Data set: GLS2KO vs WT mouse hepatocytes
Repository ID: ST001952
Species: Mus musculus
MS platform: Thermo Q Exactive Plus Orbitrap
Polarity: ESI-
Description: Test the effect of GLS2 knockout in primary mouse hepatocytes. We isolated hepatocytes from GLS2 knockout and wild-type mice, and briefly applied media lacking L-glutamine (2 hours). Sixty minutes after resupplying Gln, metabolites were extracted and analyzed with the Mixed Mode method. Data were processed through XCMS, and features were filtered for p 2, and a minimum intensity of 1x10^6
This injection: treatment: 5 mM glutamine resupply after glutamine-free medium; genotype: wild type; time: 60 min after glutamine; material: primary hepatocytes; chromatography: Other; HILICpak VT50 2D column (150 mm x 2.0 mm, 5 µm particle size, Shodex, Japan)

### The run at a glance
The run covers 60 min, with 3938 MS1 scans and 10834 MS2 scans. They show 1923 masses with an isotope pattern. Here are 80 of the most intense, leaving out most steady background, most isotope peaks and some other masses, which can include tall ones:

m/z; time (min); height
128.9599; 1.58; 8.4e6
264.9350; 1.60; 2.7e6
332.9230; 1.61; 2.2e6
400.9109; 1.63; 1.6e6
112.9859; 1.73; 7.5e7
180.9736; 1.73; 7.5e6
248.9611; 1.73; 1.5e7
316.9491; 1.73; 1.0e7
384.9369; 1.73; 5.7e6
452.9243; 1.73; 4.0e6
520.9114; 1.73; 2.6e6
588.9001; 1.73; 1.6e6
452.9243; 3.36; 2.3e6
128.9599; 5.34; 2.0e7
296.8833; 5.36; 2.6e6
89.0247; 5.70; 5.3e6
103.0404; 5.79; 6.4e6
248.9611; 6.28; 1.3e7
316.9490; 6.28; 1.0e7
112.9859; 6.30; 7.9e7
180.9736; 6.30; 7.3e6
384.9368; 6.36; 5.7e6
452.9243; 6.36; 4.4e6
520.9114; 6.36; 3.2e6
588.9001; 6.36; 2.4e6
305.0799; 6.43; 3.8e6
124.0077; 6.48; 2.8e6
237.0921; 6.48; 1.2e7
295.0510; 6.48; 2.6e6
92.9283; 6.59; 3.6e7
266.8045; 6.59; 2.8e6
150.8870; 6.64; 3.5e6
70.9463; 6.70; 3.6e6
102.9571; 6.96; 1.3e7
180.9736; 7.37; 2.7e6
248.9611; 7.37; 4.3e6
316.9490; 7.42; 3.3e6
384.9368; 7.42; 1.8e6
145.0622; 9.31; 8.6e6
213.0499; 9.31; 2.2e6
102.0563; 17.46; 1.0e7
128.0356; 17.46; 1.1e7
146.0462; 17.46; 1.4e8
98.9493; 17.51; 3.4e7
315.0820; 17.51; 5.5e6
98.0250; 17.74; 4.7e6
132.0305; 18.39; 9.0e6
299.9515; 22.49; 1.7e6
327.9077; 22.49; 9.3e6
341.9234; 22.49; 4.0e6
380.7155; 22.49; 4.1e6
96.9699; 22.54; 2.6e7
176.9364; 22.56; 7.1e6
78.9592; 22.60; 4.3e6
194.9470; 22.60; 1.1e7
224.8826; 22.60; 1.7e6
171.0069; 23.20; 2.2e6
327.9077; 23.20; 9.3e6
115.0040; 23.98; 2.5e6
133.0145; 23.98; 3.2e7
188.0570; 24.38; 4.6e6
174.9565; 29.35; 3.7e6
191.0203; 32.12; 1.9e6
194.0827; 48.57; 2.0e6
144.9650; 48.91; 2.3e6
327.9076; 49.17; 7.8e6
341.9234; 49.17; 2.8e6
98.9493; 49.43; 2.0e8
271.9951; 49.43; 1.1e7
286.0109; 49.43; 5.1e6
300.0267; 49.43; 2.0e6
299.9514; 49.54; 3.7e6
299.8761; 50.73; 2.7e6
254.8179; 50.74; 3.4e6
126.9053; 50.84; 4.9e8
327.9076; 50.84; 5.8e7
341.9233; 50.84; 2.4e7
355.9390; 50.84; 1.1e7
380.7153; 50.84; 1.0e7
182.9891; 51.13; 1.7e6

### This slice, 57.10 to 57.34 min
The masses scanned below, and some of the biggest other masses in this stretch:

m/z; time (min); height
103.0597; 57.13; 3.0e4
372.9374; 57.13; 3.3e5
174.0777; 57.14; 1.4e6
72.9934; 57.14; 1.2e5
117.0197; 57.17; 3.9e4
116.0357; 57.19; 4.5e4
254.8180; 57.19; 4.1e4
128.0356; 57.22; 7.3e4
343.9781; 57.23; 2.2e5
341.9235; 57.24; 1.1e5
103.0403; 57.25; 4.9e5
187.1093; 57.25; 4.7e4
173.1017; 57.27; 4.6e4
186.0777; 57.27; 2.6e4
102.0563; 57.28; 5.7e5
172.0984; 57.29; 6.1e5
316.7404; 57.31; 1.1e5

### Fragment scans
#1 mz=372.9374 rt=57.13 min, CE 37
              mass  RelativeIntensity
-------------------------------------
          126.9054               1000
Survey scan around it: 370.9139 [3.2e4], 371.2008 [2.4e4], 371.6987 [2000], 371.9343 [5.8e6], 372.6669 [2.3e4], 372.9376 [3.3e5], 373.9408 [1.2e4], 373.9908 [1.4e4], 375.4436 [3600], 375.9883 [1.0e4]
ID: Reads as inorganic or metal-containing ion. Confidence 0.65.

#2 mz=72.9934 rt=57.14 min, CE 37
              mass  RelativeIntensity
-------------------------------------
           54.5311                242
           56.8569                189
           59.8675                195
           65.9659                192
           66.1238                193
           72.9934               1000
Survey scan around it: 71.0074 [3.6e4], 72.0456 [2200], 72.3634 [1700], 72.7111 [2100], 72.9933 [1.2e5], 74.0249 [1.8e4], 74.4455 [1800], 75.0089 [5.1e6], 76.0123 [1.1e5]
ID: Tentative composition C2HO3-. Possibly formed in the source. Some main peaks are unassigned, so the spectrum may be mixed.

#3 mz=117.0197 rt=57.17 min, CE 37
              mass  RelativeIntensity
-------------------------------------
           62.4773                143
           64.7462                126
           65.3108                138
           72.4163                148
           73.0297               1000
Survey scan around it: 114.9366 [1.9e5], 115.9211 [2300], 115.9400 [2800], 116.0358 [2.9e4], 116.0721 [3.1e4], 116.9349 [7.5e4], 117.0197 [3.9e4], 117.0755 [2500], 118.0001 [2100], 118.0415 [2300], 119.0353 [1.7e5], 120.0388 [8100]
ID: Composition C4H5O4-; not identified further. A better scan would help confirm this. Confidence 0.98. The spectrum may be mixed.
Peak assignments:
- 73.0297 C3H5O2- (CO2 lost)

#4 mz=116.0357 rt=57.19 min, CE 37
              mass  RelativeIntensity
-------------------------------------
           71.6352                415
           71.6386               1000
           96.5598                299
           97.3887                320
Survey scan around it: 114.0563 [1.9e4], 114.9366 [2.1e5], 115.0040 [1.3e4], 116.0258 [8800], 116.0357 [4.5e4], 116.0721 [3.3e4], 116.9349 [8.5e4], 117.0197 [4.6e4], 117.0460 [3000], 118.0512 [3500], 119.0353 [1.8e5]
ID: Tentative composition C4H6NO3-. A better scan would help confirm this. Some main peaks are unassigned, so the spectrum may be mixed.

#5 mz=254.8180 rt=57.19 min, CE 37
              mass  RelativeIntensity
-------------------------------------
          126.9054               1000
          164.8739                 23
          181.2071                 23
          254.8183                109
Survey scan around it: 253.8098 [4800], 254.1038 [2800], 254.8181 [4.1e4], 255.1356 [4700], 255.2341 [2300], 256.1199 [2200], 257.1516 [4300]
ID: Reads as inorganic or metal-containing ion. Confidence 0.65.

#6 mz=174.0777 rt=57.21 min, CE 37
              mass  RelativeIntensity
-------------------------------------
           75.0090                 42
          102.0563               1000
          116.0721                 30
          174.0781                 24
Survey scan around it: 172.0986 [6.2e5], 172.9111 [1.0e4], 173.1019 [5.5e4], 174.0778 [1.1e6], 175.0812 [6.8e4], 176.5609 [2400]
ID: Likely formula C7H13NO4 ([M-H]-, ion C7H12NO4-). Confidence 0.98. Class: Carboxylic acids and derivatives.
Peak assignments:
- 75.0090 C2H3O3- (C5H9NO lost)
- 102.0563 C4H8NO2- (C3H4O2 lost)
- 174.0781 C7H12NO4- (precursor)

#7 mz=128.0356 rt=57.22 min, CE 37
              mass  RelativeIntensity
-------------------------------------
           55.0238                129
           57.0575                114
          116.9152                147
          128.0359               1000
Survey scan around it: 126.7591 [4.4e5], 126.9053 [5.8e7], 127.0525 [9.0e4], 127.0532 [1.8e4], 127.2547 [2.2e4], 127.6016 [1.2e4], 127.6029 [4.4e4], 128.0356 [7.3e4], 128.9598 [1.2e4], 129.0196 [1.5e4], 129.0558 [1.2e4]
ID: Tentative composition C5H6NO3-.

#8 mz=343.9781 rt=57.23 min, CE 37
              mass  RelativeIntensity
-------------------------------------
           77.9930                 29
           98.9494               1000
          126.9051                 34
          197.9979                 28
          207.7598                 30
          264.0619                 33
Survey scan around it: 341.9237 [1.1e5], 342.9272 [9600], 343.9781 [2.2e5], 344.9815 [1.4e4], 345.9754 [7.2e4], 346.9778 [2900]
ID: Reads as inorganic or metal-containing ion. Confidence 0.65.

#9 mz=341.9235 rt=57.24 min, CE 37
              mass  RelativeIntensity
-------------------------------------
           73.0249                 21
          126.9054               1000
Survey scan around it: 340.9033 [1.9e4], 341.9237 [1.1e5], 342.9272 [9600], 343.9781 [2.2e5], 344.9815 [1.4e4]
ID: Reads as inorganic or metal-containing ion. Confidence 0.65.

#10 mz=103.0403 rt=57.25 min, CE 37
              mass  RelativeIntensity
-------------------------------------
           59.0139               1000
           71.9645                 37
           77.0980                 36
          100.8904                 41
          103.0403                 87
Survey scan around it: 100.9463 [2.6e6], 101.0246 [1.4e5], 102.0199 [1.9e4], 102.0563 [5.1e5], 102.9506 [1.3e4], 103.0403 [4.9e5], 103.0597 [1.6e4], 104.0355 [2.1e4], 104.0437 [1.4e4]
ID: Composition C4H7O3-; not identified further. Confidence 1.00.
Peak assignments:
- 59.0139 C2H3O2- (C2H4O lost)
- 103.0403 C4H7O3- (precursor)

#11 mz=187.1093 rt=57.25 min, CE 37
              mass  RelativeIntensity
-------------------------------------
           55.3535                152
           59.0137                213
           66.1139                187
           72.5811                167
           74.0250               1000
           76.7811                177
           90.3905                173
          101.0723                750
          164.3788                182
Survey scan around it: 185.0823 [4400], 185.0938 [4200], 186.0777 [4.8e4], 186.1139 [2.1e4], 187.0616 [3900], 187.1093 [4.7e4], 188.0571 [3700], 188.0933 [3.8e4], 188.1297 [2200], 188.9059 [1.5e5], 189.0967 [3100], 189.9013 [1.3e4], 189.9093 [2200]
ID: Likely formula C8H16N2O3 ([M-H]-, ion C8H15N2O3-). Confidence 0.98. Class: Carboxylic acids and derivatives.
Peak assignments:
- 59.0137 C2H3O2- (C6H12N2O lost)
- 74.0250 C2H4NO2- (C6H11NO lost)
- 101.0723 C4H9N2O- (C4H6O2 lost)

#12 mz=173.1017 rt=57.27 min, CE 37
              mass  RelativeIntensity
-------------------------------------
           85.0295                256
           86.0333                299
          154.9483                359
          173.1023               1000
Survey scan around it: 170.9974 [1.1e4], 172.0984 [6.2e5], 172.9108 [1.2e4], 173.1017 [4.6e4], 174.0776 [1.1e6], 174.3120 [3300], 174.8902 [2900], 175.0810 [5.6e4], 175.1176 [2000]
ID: Composition C8H14NO3-; not identified further. The selected precursor is its M+1 isotope peak.

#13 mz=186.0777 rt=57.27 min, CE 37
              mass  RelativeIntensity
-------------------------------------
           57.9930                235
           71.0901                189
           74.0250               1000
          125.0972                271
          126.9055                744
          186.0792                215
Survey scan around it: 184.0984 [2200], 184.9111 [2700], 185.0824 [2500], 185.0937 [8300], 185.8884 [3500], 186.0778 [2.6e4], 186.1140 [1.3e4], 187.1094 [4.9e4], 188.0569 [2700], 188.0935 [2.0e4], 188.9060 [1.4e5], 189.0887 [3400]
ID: Tentative composition C8H12NO4-. Confidence 0.56.
Peak assignments:
- 57.9930 CNO2- (C7H12O2 lost)
- 74.0250 C2H4NO2- (C6H8O2 lost)
- 186.0792 C8H12NO4- (precursor)

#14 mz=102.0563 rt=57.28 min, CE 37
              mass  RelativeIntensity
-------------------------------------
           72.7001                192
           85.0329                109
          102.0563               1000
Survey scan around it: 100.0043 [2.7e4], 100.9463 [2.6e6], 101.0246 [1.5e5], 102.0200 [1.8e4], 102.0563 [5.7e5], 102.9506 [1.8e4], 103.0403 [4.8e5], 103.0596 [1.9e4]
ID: Tentative composition C4H8NO2-. Possibly formed in the source.

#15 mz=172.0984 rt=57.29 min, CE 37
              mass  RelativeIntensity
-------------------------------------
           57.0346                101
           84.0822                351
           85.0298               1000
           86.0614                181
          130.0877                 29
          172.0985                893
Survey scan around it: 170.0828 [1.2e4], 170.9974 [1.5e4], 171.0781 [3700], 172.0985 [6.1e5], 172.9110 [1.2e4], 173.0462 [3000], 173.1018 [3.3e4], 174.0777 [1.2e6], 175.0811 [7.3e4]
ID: Likely formula C8H15NO3 ([M-H]-, ion C8H14NO3-). Confidence 0.99.
Peak assignments:
- 57.0346 C3H5O- (C5H9NO2 lost)
- 84.0822 C5H10N- (C3H4O3 lost)
- 85.0298 C4H5O2- (C4H9NO lost)
- 86.0614 C4H8NO- (C4H6O2 lost)
- 172.0985 C8H14NO3- (precursor)
Possible structures for C8H15NO3 [M-H]- (probability):
- CC(C)(C(=O)O)N1CCOCC1 (0.33)
- not listed (0.67)

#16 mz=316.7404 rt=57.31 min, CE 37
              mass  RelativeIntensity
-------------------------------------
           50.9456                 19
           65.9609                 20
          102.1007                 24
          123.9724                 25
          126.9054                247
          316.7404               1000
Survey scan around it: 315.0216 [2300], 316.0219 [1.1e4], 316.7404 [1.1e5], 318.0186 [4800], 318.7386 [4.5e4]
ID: Reads as inorganic or metal-containing ion. Confidence 0.65.

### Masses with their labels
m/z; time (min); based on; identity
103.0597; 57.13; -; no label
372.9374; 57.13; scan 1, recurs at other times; probably an inorganic or metal-containing ion (perhaps background, or a peak's tail)
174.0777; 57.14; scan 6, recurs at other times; probably C7H13NO4 [M-H]- (perhaps background, or a peak's tail)
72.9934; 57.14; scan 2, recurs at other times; tentatively C2HO3- (the spectrum may be mixed) (perhaps background, or a peak's tail)
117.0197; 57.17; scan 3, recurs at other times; probably C4H5O4- (the spectrum may be mixed) (perhaps background, or a peak's tail)
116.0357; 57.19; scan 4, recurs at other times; tentatively C4H6NO3- (the spectrum may be mixed) (perhaps background, or a peak's tail)
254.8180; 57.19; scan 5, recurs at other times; probably an inorganic or metal-containing ion (perhaps background, or a peak's tail)
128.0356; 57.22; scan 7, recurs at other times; tentatively C5H6NO3- (perhaps background, or a peak's tail)
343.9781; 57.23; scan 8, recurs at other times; probably an inorganic or metal-containing ion (perhaps background, or a peak's tail)
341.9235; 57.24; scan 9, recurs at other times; probably an inorganic or metal-containing ion (perhaps background, or a peak's tail)
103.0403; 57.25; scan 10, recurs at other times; C4H7O3- (perhaps background, or a peak's tail)
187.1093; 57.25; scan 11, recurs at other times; probably C8H16N2O3 [M-H]- (perhaps background, or a peak's tail)
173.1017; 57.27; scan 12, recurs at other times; perhaps an isotope peak of C8H14NO3- (perhaps background, or a peak's tail)
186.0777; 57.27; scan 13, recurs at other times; tentatively C8H12NO4- (perhaps background, or a peak's tail)
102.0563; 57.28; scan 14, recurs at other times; tentatively C4H8NO2- (perhaps background, or a peak's tail)
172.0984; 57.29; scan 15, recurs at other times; probably C8H15NO3 [M-H]- (perhaps background, or a peak's tail)
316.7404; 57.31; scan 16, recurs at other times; probably an inorganic or metal-containing ion (perhaps background, or a peak's tail)